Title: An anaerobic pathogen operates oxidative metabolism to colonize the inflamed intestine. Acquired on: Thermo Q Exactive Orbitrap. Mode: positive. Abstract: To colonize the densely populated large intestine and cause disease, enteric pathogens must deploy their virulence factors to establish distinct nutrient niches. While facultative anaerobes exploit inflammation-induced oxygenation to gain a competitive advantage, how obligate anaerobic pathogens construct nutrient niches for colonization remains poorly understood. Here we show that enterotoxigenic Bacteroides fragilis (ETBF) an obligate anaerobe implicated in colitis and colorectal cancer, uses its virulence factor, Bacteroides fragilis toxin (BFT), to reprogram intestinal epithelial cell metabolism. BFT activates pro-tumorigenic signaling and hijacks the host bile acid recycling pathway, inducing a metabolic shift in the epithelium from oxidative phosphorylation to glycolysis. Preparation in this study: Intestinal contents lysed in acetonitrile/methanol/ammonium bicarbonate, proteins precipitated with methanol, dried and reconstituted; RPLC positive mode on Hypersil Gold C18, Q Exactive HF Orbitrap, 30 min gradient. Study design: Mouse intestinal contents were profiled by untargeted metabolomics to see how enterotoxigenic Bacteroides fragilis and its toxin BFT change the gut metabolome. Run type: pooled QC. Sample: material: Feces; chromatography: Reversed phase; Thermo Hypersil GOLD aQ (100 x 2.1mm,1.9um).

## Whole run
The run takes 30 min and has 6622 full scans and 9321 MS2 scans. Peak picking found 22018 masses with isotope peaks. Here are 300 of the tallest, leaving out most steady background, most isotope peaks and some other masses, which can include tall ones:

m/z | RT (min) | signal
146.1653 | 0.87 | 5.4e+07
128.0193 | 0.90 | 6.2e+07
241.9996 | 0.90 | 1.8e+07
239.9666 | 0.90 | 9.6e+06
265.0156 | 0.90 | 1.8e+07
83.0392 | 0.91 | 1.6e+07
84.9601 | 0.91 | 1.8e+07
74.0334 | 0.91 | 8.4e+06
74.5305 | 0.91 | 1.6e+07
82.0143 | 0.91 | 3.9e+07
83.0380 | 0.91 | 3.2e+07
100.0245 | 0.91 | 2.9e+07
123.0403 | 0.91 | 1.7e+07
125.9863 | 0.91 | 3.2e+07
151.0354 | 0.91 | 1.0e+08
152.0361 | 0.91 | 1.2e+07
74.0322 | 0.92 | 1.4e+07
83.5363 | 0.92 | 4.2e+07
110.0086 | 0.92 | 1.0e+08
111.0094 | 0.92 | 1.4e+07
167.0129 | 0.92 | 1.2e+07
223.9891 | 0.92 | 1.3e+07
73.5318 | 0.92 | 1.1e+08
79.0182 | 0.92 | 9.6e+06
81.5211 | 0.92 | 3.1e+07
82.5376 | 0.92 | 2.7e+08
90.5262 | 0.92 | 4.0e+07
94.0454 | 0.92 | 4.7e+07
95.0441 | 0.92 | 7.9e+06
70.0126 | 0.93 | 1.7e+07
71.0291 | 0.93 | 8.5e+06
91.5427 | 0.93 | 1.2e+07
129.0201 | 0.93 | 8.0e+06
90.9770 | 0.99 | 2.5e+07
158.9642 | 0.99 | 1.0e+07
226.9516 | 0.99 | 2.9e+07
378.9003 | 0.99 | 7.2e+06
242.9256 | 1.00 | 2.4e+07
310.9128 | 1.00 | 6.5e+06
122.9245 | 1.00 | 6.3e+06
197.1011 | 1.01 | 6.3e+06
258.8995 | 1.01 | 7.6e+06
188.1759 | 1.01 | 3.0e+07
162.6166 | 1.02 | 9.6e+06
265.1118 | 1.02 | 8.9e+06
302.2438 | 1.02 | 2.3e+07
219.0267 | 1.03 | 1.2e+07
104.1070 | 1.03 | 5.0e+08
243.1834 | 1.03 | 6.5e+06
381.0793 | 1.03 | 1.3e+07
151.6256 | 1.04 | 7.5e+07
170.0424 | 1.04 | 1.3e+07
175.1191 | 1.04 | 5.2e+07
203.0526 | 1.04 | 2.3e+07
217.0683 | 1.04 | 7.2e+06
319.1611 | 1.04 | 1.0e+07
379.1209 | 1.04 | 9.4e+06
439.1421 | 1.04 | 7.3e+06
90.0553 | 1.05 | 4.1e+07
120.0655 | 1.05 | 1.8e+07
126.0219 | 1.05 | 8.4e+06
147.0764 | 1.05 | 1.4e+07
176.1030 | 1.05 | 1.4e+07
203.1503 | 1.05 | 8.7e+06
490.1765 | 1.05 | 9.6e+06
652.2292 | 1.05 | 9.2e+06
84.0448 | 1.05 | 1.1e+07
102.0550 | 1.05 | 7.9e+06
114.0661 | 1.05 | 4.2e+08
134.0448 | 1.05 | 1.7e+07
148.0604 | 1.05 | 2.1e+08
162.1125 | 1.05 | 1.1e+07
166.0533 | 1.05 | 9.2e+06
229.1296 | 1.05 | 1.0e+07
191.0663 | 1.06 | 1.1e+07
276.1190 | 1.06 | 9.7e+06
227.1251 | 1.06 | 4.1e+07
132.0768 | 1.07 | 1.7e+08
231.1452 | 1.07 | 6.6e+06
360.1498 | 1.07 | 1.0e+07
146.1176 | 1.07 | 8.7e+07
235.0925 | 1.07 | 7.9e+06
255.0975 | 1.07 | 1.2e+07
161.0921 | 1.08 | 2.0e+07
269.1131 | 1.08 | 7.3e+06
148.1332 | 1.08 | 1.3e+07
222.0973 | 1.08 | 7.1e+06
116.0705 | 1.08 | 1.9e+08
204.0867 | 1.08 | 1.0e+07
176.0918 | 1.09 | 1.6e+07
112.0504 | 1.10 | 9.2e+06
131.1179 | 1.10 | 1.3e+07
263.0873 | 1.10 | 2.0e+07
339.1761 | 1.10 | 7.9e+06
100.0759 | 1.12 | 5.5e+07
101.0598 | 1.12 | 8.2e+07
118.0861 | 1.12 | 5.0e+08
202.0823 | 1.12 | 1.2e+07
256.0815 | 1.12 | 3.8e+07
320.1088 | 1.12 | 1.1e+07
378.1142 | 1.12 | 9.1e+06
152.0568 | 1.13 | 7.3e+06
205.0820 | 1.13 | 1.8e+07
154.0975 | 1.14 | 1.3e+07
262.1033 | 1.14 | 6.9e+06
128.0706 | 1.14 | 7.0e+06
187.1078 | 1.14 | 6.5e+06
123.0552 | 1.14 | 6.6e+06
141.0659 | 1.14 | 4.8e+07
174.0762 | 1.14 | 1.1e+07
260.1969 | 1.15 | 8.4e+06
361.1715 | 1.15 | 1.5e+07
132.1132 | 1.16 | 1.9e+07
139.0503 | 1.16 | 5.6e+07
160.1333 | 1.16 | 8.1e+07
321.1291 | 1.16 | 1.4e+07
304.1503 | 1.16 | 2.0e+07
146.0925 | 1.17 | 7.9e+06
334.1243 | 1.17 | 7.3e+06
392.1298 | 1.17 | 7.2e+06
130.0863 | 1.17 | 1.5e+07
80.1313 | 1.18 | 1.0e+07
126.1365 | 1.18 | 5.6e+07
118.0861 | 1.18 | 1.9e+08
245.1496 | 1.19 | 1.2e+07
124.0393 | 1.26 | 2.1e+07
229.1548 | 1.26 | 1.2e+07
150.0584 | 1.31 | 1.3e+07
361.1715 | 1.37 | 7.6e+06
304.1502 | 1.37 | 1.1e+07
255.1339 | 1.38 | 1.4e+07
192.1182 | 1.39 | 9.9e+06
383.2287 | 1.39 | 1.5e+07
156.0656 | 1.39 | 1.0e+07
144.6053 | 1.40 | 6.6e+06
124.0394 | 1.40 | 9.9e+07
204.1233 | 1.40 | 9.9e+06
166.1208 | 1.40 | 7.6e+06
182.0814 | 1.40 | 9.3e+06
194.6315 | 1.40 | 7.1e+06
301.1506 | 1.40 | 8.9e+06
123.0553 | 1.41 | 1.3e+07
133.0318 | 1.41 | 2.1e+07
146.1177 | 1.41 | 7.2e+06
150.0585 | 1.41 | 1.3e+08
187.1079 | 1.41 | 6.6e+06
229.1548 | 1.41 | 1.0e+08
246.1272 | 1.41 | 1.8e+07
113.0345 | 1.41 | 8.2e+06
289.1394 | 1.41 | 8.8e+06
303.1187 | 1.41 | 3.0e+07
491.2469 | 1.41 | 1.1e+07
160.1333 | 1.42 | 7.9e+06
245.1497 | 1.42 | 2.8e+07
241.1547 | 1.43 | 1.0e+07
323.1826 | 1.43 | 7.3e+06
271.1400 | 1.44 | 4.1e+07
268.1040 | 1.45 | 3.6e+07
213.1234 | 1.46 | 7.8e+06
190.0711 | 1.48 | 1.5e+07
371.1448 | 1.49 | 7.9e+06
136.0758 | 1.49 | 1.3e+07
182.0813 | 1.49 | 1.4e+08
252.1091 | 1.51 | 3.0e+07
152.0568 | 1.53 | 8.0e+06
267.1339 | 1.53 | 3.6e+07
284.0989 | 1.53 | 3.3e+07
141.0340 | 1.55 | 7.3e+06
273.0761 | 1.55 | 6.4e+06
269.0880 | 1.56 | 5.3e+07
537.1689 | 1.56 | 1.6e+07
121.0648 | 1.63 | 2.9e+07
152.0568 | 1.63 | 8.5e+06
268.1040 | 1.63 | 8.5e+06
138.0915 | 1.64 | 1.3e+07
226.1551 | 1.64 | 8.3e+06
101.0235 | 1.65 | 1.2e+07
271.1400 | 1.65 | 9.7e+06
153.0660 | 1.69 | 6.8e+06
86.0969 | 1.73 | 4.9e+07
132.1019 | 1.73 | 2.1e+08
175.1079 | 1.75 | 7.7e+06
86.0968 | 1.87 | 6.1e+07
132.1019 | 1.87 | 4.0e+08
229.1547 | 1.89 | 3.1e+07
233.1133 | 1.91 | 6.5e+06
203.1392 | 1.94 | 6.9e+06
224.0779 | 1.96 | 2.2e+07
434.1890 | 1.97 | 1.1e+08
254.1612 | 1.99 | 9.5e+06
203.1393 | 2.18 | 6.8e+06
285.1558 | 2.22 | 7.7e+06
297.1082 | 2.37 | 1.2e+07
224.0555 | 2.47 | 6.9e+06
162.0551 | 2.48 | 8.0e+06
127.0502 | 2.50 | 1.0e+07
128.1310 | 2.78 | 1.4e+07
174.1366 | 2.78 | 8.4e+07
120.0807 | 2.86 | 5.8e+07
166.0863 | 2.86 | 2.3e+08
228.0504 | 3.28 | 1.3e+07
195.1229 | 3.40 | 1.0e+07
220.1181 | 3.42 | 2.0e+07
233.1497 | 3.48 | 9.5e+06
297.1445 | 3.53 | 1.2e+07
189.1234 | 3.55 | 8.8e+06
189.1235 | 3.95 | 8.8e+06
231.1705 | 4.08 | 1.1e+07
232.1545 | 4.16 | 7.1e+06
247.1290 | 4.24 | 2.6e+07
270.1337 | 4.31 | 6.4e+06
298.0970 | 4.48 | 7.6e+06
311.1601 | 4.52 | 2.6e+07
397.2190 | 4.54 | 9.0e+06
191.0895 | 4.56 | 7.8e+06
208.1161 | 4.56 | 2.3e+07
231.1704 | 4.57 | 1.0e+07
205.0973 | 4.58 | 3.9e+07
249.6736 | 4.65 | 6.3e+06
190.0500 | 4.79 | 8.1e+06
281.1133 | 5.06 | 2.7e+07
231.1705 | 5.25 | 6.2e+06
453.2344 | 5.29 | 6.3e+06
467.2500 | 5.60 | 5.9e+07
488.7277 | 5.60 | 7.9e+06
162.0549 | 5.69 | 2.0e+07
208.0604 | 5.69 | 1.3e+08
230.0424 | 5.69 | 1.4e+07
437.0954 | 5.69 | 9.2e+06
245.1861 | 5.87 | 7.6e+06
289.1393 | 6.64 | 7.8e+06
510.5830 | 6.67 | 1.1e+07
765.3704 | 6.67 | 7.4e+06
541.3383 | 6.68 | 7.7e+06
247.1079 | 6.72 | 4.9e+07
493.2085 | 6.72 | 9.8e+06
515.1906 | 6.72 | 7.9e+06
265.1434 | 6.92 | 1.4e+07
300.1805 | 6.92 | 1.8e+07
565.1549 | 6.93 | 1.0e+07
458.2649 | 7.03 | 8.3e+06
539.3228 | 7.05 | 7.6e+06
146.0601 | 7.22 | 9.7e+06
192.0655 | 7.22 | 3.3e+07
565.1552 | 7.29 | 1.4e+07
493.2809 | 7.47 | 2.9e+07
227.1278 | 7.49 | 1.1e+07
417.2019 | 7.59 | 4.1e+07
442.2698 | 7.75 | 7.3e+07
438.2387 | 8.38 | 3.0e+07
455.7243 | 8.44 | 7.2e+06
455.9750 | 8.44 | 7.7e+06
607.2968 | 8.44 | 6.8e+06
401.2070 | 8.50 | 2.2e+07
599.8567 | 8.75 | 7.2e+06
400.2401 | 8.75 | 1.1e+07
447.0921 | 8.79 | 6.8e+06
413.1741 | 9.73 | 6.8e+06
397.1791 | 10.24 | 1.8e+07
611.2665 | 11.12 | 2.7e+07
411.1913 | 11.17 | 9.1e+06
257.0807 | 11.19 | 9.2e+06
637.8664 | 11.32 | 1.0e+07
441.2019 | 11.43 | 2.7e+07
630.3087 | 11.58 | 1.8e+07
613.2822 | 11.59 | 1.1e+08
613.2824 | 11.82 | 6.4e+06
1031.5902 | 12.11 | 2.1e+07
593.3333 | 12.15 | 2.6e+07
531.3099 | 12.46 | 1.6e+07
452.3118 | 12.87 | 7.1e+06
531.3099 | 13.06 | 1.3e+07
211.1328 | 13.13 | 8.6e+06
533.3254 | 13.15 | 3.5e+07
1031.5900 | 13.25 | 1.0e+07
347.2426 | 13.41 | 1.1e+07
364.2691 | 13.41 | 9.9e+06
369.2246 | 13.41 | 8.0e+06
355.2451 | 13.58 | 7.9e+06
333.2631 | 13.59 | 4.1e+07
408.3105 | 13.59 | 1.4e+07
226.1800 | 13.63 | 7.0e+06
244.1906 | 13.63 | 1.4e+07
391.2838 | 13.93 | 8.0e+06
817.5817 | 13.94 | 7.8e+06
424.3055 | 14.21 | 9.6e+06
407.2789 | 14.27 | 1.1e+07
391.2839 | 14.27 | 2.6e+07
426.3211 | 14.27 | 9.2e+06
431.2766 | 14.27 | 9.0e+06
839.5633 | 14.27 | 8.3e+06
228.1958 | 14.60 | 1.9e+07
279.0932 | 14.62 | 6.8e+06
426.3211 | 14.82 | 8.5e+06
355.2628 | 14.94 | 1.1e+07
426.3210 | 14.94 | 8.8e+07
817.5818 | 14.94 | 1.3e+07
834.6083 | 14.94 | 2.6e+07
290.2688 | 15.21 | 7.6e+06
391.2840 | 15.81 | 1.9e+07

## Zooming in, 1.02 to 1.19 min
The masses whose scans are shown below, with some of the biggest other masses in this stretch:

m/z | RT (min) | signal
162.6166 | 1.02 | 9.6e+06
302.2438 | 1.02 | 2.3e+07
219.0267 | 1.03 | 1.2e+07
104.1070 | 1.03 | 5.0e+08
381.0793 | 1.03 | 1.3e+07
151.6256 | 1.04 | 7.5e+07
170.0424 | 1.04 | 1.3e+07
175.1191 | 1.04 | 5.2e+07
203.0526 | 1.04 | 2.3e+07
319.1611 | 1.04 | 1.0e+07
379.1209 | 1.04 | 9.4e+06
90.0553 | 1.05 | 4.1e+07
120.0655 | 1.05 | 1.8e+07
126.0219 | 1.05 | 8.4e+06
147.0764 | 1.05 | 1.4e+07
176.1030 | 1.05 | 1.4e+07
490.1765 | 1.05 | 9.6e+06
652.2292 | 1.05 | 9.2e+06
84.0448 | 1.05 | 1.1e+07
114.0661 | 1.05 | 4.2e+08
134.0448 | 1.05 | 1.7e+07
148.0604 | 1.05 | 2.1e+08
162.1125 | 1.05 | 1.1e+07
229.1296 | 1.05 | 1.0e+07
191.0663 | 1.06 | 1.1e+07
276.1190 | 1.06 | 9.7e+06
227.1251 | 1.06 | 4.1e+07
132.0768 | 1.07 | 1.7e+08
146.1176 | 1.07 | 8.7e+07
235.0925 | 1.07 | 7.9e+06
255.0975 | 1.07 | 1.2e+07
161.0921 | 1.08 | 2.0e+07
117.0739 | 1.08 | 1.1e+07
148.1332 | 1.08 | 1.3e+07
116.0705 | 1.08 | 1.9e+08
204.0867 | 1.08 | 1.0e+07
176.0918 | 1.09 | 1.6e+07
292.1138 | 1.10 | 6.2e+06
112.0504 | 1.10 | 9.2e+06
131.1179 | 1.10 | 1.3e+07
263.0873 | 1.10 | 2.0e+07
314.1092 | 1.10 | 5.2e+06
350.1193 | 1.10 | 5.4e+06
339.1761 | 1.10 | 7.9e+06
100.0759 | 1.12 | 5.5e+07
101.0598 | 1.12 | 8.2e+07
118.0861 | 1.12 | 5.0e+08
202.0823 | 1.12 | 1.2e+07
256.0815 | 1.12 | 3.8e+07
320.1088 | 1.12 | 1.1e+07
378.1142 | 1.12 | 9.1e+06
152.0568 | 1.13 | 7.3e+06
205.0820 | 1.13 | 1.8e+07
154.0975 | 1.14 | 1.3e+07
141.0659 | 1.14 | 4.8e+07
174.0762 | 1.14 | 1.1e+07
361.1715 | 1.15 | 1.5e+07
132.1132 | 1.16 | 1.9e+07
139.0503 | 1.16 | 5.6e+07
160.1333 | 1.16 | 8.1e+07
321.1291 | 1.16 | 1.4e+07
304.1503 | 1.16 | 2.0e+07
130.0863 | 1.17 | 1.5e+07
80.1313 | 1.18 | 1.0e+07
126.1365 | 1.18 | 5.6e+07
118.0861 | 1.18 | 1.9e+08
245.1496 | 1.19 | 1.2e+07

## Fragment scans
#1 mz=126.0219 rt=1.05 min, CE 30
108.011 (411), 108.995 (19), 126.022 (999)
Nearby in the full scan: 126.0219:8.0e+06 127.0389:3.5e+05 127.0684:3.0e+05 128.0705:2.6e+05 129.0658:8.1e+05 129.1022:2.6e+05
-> [M+H]+ of C2H7NO3S, probably Taurine, NCCS(=O)(=O)O. Class: Organic sulfonic acids and derivatives.
Peak assignments:
126.022 = C2H8NO3S+ precursor
108.995 = C2H5O3S+ loss of NH3
108.011 = C2H6NO2S+ loss of H2O
Candidates for C2H7NO3S [M+H]+, with the chance of each:
Taurine, NCCS(=O)(=O)O 0.77
none of these 0.23

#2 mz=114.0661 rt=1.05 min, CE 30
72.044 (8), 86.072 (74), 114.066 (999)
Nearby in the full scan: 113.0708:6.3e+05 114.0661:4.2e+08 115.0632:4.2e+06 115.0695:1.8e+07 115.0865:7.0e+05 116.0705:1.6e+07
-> [M+H]+ of C4H7N3O; a weak lead is Creatinine, CN1CC(=O)NC1=N or something close to it.
Peak assignments:
114.066 = C4H8N3O+ precursor
86.072 = C3H8N3+ loss of CO
72.044 = C3H6NO+ loss of CH2N2
Candidates for C4H7N3O [M+H]+, with the chance of each:
Creatinine, CN1CC(=O)NC1=N 0.34
none of these 0.66

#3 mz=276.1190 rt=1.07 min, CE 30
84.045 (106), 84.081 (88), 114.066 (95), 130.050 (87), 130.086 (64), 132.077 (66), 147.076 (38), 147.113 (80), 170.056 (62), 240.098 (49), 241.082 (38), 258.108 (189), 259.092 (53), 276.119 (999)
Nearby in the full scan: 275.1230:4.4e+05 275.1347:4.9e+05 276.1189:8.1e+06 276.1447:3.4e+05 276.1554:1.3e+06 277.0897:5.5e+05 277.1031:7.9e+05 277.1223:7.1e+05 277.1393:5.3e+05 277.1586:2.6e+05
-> Tentative composition C10H18N3O6+. Class: Carboxylic acids and derivatives.
Peak assignments:
276.119 = C10H18N3O6+ precursor
259.092 = C10H15N2O6+ loss of NH3
258.108 = C10H16N3O5+ loss of H2O
241.082 = C10H13N2O5+ loss of H2O + NH3
240.098 = C10H14N3O4+ loss of 2 H2O
170.056 = C6H8N3O3+
147.113 = C6H15N2O2+
147.076 = C5H11N2O3+
132.077 = C4H10N3O2+
130.086 = C6H12NO2+
130.050 = C5H8NO3+
114.066 = C4H8N3O+
84.081 = C5H10N+
84.045 = C4H6NO+

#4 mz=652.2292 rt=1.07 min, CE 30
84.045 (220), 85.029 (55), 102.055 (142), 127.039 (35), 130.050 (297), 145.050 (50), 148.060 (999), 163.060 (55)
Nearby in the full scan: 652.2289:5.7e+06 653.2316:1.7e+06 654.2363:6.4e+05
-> Candidate ion formulas, none certain: C23H42NO20+ 0.85; C36H34N3O9+ 0.08. If C23H42NO20+: peaks explained: 163.060 C6H11O5+, 148.060 C5H10NO4+, 145.050 C6H9O4+, 130.050 C5H8NO3+, 102.055 C4H8NO2+, 85.029 C4H5O2+, 84.045 C4H6NO+.

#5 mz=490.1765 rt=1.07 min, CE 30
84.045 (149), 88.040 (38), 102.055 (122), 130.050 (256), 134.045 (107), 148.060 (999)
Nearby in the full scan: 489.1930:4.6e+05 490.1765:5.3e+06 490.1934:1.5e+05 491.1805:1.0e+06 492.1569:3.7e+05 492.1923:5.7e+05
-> Reads as magnesium adduct ion (MgC17H30N4O11+).

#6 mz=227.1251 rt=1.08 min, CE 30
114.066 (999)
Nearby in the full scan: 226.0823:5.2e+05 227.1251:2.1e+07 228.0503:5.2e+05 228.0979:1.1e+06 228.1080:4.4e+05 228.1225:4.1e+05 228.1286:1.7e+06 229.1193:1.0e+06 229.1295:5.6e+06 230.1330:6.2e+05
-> Elutes with scan 2, and together they fit one molecule, C4H7N3O, as [M+H]+ there and [2M+H]+ here. So this ion is probably C8H15N6O2+.
Peak assignments:
114.066 = C4H8N3O+

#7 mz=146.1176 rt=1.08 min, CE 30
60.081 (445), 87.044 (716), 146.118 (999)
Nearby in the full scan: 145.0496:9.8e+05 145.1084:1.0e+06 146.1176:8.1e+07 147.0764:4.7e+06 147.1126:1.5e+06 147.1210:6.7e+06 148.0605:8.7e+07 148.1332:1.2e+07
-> Tentatively Deoxycarnitine, C[N+](C)(C)CCCC(=O)O (C7H16NO2, [M]+).
Peak assignments:
146.118 = C7H16NO2+ precursor
87.044 = C4H7O2+ loss of C3H9N
60.081 = C3H10N+ loss of C4H6O2
Candidates for C7H16NO2 [M]+, with the chance of each:
Deoxycarnitine, C[N+](C)(C)CCCC(=O)O 0.62
Acetylcholine, CC(=O)OCC[N+](C)(C)C 0.10
none of these 0.28

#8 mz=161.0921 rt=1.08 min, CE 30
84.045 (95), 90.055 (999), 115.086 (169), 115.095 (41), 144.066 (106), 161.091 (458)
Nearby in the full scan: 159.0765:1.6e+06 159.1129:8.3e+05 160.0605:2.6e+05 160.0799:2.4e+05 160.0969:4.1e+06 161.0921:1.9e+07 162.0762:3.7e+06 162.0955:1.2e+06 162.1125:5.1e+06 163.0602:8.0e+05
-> Likely formula C6H12N2O3 ([M+H]+, ion C6H13N2O3+).
Peak assignments:
161.091 = C6H13N2O3+ precursor
144.066 = C6H10NO3+ loss of NH3
115.086 = C5H11N2O+ loss of CH2O2
90.055 = C3H8NO2+ loss of C3H5NO
84.045 = C4H6NO+ loss of C2H7NO2
Candidates for C6H12N2O3 [M+H]+, with the chance of each:
alanyl-L-alanine, CC(N)C(=O)NC(C)C(=O)O 0.26
methyl 2-[[(2S)-2-aminopropanoyl]amino]acetate, COC(=O)CNC(=O)C(C)N 0.12
beta-Ala-Ala, CC(NC(=O)CCN)C(=O)O 0.05
none of these 0.57

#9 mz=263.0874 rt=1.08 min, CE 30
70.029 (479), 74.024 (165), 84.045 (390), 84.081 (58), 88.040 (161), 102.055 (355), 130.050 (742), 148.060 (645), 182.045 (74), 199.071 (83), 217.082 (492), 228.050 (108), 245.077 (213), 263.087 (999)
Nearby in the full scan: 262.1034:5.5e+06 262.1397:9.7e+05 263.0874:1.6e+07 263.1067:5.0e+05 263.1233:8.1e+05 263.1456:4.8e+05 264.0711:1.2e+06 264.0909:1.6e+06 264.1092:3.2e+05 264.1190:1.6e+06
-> Composition C9H15N2O7+; not identified further.
Peak assignments:
263.087 = C9H15N2O7+ precursor
245.077 = C9H13N2O6+ loss of H2O
228.050 = C9H10NO6+ loss of H2O + NH3
217.082 = C8H13N2O5+ loss of CH2O2
199.071 = C8H11N2O4+ loss of CH2O2 + H2O
182.045 = C8H8NO4+
148.060 = C5H10NO4+
130.050 = C5H8NO3+
102.055 = C4H8NO2+
88.040 = C3H6NO2+
84.081 = C5H10N+
84.045 = C4H6NO+
74.024 = C2H4NO2+
70.029 = C3H4NO+

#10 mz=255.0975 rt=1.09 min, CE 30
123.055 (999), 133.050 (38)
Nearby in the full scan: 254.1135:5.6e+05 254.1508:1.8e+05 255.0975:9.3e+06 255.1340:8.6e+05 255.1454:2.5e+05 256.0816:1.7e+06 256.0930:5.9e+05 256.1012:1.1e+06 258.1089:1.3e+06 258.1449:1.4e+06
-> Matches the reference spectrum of Nicotinamide riboside. Formula C11H15N2O5, ion [M]+, structure NC(=O)c1ccc[n+](C2OC(CO)C(O)C2O)c1.
Peak assignments:
133.050 = C5H9O4+
123.055 = C6H7N2O+

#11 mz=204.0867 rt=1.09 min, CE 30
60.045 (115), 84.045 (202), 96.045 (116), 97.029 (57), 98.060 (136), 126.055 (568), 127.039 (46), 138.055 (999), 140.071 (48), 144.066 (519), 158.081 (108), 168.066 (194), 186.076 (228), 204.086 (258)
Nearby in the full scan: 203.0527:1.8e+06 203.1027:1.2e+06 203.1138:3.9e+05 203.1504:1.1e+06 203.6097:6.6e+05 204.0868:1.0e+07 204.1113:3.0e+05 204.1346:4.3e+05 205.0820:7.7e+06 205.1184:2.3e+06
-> Putatively N-acetylglucosamine (C8H15NO6, [M+H-H2O]+): C1(CO)OC(O)C(N=C(C)O)C(O)C1O The spectrum does not separate it from N-Acetyl-D-Mannosamine (CC(=O)NC(C=O)C(O)C(O)C(O)CO). Belongs to Organooxygen compounds.
Peak assignments:
204.086 = C8H14NO5+ precursor
186.076 = C8H12NO4+ loss of H2O
168.066 = C8H10NO3+ loss of 2 H2O
144.066 = C6H10NO3+ loss of C2H4O2
138.055 = C7H8NO2+
127.039 = C6H7O3+ loss of C2H7NO2
126.055 = C6H8NO2+ loss of C2H6O3
98.060 = C5H8NO+
97.029 = C5H5O2+
96.045 = C5H6NO+
84.045 = C4H6NO+
60.045 = C2H6NO+

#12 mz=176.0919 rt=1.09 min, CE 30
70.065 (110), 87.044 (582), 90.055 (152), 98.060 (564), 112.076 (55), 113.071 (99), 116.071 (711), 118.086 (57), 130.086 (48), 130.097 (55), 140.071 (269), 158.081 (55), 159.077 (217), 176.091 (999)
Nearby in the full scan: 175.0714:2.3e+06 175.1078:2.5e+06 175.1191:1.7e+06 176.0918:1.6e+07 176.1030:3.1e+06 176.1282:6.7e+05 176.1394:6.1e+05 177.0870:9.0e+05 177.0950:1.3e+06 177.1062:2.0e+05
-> Tentatively Spermidic acid, O=C(O)CCCNCCC(=O)O (C7H13NO4, [M+H]+).
Peak assignments:
176.091 = C7H14NO4+ precursor
158.081 = C7H12NO3+ loss of H2O
140.071 = C7H10NO2+ loss of 2 H2O
130.086 = C6H12NO2+ loss of CH2O2
118.086 = C5H12NO2+ loss of C2H2O2
116.071 = C5H10NO2+ loss of C2H4O2
112.076 = C6H10NO+ loss of CH2O2 + H2O
98.060 = C5H8NO+ loss of C2H6O3
90.055 = C3H8NO2+ loss of C4H6O2
87.044 = C4H7O2+ loss of C3H7NO2
70.065 = C4H8N+
Candidates for C7H13NO4 [M+H]+, with the chance of each:
Spermidic acid, O=C(O)CCCNCCC(=O)O 0.70
none of these 0.30

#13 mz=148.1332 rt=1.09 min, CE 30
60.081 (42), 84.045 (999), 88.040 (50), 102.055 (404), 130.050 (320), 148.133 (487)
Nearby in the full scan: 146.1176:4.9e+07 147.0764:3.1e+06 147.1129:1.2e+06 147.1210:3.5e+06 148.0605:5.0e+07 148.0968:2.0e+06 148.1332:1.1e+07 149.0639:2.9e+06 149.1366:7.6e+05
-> Tentative composition C7H18NO2+. The call may need more than this one scan. Much of the strong signal is not assigned to this ion. The spectrum may be mixed.

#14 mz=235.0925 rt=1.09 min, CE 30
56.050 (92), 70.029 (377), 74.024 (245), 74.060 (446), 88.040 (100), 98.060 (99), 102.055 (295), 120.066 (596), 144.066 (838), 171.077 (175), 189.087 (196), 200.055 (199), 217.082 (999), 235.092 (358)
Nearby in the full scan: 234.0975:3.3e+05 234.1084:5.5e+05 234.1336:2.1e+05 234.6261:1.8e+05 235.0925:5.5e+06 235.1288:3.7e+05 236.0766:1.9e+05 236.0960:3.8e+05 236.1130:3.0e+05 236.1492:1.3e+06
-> Composition C8H15N2O6+; not identified further.
Peak assignments:
235.092 = C8H15N2O6+ precursor
217.082 = C8H13N2O5+ loss of H2O
200.055 = C8H10NO5+ loss of H2O + NH3
189.087 = C7H13N2O4+ loss of CH2O2
171.077 = C7H11N2O3+ loss of CH2O2 + H2O
144.066 = C6H10NO3+ loss of C2H5NO3
120.066 = C4H10NO3+
102.055 = C4H8NO2+
98.060 = C5H8NO+
88.040 = C3H6NO2+
74.060 = C3H8NO+
74.024 = C2H4NO2+
70.029 = C3H4NO+
56.050 = C3H6N+

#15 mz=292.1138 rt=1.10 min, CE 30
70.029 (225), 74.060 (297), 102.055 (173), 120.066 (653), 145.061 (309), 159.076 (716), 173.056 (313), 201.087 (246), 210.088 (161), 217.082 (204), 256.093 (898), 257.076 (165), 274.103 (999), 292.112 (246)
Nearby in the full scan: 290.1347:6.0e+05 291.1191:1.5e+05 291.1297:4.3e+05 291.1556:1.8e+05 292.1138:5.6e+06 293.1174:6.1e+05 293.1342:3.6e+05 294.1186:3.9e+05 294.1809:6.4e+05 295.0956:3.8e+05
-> Likely formula C10H17N3O7 ([M+H]+, ion C10H18N3O7+).
Peak assignments:
292.112 = C10H18N3O7+ precursor
274.103 = C10H16N3O6+ loss of H2O
257.076 = C10H13N2O6+ loss of H2O + NH3
256.093 = C10H14N3O5+ loss of 2 H2O
217.082 = C8H13N2O5+ loss of C2H5NO2
210.088 = C9H12N3O3+
201.087 = C8H13N2O4+ loss of C2H5NO3
173.056 = C6H9N2O4+
159.076 = C6H11N2O3+
145.061 = C5H9N2O3+
120.066 = C4H10NO3+
102.055 = C4H8NO2+
74.060 = C3H8NO+
70.029 = C3H4NO+
Candidates for C10H17N3O7 [M+H]+, with the chance of each:
Asp-Gly-Thr, CC(O)C(NC(=O)CNC(=O)C(N)CC(=O)O)C(=O)O 0.11
none of these 0.89

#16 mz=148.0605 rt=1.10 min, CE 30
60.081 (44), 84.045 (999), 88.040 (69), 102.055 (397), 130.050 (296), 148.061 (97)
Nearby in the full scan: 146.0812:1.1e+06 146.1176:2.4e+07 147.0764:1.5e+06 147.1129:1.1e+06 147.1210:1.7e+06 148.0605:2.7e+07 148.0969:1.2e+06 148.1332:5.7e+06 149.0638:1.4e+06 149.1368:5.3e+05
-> [M+H]+, C5H9NO4, NC(CCC(=O)O)C(=O)O, glutamic acid [level 2].
Peak assignments:
148.061 = C5H10NO4+ precursor
130.050 = C5H8NO3+ loss of H2O
102.055 = C4H8NO2+ loss of CH2O2
84.045 = C4H6NO+ loss of CH2O2 + H2O

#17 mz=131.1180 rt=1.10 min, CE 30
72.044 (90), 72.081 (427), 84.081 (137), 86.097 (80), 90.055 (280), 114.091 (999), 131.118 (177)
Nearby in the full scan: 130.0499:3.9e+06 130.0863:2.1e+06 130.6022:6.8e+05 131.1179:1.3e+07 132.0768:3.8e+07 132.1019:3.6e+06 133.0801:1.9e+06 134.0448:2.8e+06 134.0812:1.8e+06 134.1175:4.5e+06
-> Putatively N-acetylputrescine (C6H14N2O, [M+H]+): C(CCN)CNC(C)=O.
Peak assignments:
131.118 = C6H15N2O+ precursor
114.091 = C6H12NO+ loss of NH3
86.097 = C5H12N+ loss of CH3NO
84.081 = C5H10N+ loss of CH5NO
72.081 = C4H10N+ loss of C2H5NO
72.044 = C3H6NO+ loss of C3H9N

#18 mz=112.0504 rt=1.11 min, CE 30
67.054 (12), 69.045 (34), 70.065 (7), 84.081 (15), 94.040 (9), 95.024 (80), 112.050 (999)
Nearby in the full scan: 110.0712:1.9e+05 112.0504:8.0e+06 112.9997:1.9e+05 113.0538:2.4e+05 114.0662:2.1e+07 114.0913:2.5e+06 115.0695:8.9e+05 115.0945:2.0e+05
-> Composition C4H6N3O+; not identified further. Class: Diazines.
Peak assignments:
112.050 = C4H6N3O+ precursor
95.024 = C4H3N2O+ loss of NH3
94.040 = C4H4N3+ loss of H2O
69.045 = C3H5N2+ loss of HNCO

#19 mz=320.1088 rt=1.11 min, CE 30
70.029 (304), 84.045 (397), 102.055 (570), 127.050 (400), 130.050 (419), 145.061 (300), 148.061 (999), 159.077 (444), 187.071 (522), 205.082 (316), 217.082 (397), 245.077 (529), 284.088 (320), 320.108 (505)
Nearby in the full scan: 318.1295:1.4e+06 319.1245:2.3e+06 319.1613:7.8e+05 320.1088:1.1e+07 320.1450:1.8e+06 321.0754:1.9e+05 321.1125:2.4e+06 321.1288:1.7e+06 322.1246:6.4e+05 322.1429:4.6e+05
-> Likely formula C11H17N3O8 ([M+H]+, ion C11H18N3O8+).
Peak assignments:
320.108 = C11H18N3O8+ precursor
284.088 = C11H14N3O6+ loss of 2 H2O
245.077 = C9H13N2O6+ loss of C2H5NO2
217.082 = C8H13N2O5+
205.082 = C7H13N2O5+
187.071 = C7H11N2O4+
159.077 = C6H11N2O3+
148.061 = C5H10NO4+
145.061 = C5H9N2O3+
130.050 = C5H8NO3+
127.050 = C5H7N2O2+
102.055 = C4H8NO2+
84.045 = C4H6NO+
70.029 = C3H4NO+
Candidates for C11H17N3O8 [M+H]+, with the chance of each:
Asp-Gly-Glu, NC(CC(=O)O)C(=O)NCC(=O)NC(CCC(=O)O)C(=O)O 0.26
NC(CC(=O)NCC(=O)NC(CCC(=O)O)C(=O)O)C(=O)O (in silico) 0.04
none of these 0.70

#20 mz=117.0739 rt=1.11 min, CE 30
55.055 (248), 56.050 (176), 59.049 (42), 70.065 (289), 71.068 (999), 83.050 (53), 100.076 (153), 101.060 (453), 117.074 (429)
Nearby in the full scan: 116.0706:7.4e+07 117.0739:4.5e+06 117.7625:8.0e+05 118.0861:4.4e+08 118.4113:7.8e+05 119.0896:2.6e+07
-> Neutral losses: CH2O2 to 71.068. Low-mass fragments fit 55.055 C4H7+.

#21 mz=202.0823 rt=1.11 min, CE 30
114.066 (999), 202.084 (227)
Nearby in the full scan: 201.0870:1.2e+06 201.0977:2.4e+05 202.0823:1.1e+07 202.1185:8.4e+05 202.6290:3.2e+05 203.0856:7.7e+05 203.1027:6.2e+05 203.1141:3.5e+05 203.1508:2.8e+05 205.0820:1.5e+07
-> Composition C7H12N3O4+; not identified further. Possibly formed in the source.
Peak assignments:
202.084 = C7H12N3O4+ precursor
114.066 = C4H8N3O+ loss of C3H4O3

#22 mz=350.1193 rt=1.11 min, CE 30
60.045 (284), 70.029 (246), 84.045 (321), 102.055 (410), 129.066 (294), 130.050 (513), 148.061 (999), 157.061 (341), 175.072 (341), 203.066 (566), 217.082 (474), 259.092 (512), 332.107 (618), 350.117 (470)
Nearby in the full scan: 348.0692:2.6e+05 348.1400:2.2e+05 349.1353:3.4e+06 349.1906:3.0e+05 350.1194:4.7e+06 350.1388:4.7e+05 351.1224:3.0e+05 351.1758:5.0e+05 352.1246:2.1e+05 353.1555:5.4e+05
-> Likely formula C12H19N3O9 ([M+H]+, ion C12H20N3O9+).
Peak assignments:
350.117 = C12H20N3O9+ precursor
259.092 = C10H15N2O6+ loss of C2H5NO3
217.082 = C8H13N2O5+
203.066 = C7H11N2O5+
175.072 = C6H11N2O4+
157.061 = C6H9N2O3+
148.061 = C5H10NO4+
130.050 = C5H8NO3+
129.066 = C5H9N2O2+
102.055 = C4H8NO2+
84.045 = C4H6NO+
70.029 = C3H4NO+
60.045 = C2H6NO+
Candidates for C12H19N3O9 [M+H]+, with the chance of each:
NC(CC(=O)NC(CO)C(=O)NC(CCC(=O)O)C(=O)O)C(=O)O (in silico) 0.12
Asp-Ser-Glu, NC(CC(=O)O)C(=O)NC(CO)C(=O)NC(CCC(=O)O)C(=O)O 0.04
none of these 0.84

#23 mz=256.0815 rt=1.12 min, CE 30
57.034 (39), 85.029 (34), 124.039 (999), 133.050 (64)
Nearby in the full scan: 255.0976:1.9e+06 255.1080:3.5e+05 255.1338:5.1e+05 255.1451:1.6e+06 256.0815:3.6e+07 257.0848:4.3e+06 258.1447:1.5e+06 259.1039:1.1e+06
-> [M]+ of C11H14NO6, probably ribosylnicotinic acid, O=C([O-])c1ccc[n+](C2OC(CO)C(O)C2O)c1. Class: Organooxygen compounds.
Peak assignments:
133.050 = C5H9O4+
124.039 = C6H6NO2+
Candidates for C11H13NO6 [M]+, with the chance of each:
ribosylnicotinic acid, O=C([O-])c1ccc[n+](C2OC(CO)C(O)C2O)c1 0.83
none of these 0.17

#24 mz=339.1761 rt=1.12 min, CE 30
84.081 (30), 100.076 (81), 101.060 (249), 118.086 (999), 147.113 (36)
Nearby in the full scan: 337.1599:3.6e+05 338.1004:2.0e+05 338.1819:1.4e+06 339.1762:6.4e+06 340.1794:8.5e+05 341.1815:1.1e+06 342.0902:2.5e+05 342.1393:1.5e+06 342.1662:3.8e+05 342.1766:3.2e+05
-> Formula C13H26N2O8 ([M+H]+), rings plus double bonds: 2. No structure assigned.
Peak assignments:
118.086 = C5H12NO2+
101.060 = C5H9O2+
100.076 = C5H10NO+

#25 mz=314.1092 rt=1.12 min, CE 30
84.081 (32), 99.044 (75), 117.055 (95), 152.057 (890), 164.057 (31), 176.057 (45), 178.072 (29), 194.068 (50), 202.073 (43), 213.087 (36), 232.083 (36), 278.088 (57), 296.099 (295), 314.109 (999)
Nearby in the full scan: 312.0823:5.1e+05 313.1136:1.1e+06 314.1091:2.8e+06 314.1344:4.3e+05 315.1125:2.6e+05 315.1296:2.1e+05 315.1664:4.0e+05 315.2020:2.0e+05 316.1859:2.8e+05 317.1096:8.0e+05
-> Likely formula C11H15N5O6 ([M+H]+, ion C11H16N5O6+).
Peak assignments:
314.109 = C11H16N5O6+ precursor
296.099 = C11H14N5O5+ loss of H2O
278.088 = C11H12N5O4+ loss of 2 H2O
232.083 = C10H10N5O2+
213.087 = C9H13N2O4+
202.073 = C9H8N5O+
194.068 = C7H8N5O2+
176.057 = C7H6N5O+
152.057 = C5H6N5O+
117.055 = C5H9O3+
99.044 = C5H7O2+
Candidates for C11H15N5O6 [M+H]+, with the chance of each:
O=c1[nH]c(NC2OC(CO)C(O)C(O)C2O)nc2nc[nH]c12 0.06
O=c1[nH]c(NC2C(O)OC(CO)C(O)C2O)nc2nc[nH]c12 (in silico) 0.05
none of these 0.89

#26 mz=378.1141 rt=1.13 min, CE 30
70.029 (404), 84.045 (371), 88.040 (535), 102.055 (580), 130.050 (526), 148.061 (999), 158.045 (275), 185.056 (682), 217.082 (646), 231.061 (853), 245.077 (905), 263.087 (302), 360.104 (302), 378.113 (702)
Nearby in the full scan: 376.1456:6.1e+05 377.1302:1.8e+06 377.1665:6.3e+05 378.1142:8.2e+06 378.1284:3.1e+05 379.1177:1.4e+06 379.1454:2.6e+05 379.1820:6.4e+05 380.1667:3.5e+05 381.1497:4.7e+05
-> Likely formula C13H19N3O10 ([M+H]+, ion C13H20N3O10+).
Peak assignments:
378.113 = C13H20N3O10+ precursor
360.104 = C13H18N3O9+ loss of H2O
263.087 = C9H15N2O7+
245.077 = C9H13N2O6+
231.061 = C8H11N2O6+
217.082 = C8H13N2O5+
185.056 = C7H9N2O4+
158.045 = C6H8NO4+
148.061 = C5H10NO4+
130.050 = C5H8NO3+
102.055 = C4H8NO2+
88.040 = C3H6NO2+
84.045 = C4H6NO+
70.029 = C3H4NO+

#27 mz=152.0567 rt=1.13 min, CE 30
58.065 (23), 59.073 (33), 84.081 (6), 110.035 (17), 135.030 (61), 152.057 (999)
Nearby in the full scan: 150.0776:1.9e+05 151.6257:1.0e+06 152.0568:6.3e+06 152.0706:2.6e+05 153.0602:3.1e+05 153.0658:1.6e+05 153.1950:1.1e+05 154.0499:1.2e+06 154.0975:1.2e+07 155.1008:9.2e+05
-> Composition C5H6N5O+; not identified further.
Peak assignments:
152.057 = C5H6N5O+ precursor
135.030 = C5H3N4O+ loss of NH3
110.035 = C4H4N3O+ loss of CH2N2

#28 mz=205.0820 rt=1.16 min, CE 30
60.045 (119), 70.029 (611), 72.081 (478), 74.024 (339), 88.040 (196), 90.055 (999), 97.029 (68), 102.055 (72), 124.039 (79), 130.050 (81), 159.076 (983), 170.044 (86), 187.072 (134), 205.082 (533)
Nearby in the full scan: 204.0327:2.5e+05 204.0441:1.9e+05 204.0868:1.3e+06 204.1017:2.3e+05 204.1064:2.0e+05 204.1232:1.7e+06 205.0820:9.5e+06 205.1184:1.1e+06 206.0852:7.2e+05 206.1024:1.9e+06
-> Appears at about the same time as scan 19, which has this ion among its fragments, so it may be a piece formed before the scan. Without that clue: Composition C7H13N2O5+; not identified further.
Peak assignments:
205.082 = C7H13N2O5+ precursor
187.072 = C7H11N2O4+ loss of H2O
170.044 = C7H8NO4+ loss of H2O + NH3
159.076 = C6H11N2O3+ loss of CH2O2
130.050 = C5H8NO3+ loss of C2H5NO2
124.039 = C6H6NO2+
102.055 = C4H8NO2+
97.029 = C5H5O2+
90.055 = C3H8NO2+
88.040 = C3H6NO2+
74.024 = C2H4NO2+
72.081 = C4H10N+
70.029 = C3H4NO+
60.045 = C2H6NO+

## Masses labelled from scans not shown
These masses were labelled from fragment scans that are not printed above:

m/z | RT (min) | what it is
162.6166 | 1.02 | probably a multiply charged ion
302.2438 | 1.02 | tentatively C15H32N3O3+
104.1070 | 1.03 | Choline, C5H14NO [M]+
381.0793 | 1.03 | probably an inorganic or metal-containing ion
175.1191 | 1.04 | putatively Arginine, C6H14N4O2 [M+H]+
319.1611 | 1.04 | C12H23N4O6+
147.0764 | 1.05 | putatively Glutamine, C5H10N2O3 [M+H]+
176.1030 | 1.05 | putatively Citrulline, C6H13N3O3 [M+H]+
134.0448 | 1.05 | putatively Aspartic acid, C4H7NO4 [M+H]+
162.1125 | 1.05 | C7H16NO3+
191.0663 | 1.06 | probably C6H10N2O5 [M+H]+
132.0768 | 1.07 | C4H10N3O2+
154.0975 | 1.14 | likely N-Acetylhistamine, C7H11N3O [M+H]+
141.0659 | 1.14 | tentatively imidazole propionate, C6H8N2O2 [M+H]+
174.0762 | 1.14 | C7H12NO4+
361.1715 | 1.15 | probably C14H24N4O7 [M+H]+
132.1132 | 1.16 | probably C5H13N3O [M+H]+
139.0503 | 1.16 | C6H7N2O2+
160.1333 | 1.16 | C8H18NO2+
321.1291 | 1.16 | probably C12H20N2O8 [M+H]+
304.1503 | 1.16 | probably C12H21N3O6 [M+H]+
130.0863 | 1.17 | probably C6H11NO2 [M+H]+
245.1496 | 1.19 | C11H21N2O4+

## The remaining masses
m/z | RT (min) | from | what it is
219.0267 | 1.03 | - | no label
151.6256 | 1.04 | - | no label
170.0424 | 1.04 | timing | probably [M+Na]+ of the molecule that gives 148.0604 (putatively glutamic acid)
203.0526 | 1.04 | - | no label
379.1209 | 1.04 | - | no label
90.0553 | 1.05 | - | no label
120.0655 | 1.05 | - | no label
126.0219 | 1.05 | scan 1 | likely Taurine, C2H7NO3S [M+H]+
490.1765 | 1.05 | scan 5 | probably a magnesium adduct ion
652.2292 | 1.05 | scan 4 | no label
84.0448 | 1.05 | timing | probably an in-source fragment of the molecule that gives 148.0604 (putatively glutamic acid)
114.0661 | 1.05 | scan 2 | tentatively Creatinine or an isomer, C4H7N3O [M+H]+
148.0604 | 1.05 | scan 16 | putatively glutamic acid, C5H9NO4 [M+H]+
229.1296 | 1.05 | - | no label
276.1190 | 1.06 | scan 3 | tentatively C10H18N3O6+
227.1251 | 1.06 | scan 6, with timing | probably [2M+H]+ of the molecule that gives 114.0661 (tentatively Creatinine or an isomer)
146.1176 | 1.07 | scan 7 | tentatively Deoxycarnitine, C7H16NO2 [M]+
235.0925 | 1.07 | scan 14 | C8H15N2O6+
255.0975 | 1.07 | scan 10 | putatively Nicotinamide riboside, C11H15N2O5 [M]+
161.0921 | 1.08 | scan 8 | probably C6H12N2O3 [M+H]+
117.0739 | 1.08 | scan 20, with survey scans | probably an isotope peak of 116.0705
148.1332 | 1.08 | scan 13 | tentatively C7H18NO2+ (the spectrum may be mixed)
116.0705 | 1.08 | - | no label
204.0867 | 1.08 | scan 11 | putatively N-acetylglucosamine or an isomer, C8H15NO6 [M+H-H2O]+
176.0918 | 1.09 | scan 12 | tentatively Spermidic acid, C7H13NO4 [M+H]+
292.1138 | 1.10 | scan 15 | probably C10H17N3O7 [M+H]+
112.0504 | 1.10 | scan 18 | C4H6N3O+
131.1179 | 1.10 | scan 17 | putatively N-acetylputrescine, C6H14N2O [M+H]+
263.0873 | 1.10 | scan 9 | C9H15N2O7+
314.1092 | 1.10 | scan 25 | probably C11H15N5O6 [M+H]+
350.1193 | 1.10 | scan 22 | probably C12H19N3O9 [M+H]+
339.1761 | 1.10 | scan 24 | probably C13H26N2O8 [M+H]+
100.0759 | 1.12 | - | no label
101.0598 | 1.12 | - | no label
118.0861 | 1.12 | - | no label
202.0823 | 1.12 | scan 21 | C7H12N3O4+
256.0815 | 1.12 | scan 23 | likely ribosylnicotinic acid, C11H14NO6 [M]+
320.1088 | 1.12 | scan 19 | probably C11H17N3O8 [M+H]+
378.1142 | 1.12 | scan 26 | probably C13H19N3O10 [M+H]+
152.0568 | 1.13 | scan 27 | C5H6N5O+
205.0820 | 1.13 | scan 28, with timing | C7H13N2O5+, probably an in-source fragment of the molecule that gives 320.1088 (C11H17N3O8)
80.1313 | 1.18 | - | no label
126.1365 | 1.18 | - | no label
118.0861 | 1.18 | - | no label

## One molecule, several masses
- At 1.05 min, 3 masses probably come from one molecule, putatively glutamic acid (C5H9NO4): 148.0604 [M+H]+, 170.0424 [M+Na]+ and 84.0448 fragment.
- At 1.05 min, 2 masses probably come from one molecule, tentatively Creatinine or an isomer (C4H7N3O): 114.0661 [M+H]+ and 227.1251 [2M+H]+.
- At 1.12 min, 2 masses probably come from one molecule, C11H17N3O8: 320.1088 [M+H]+ and 205.0820 fragment.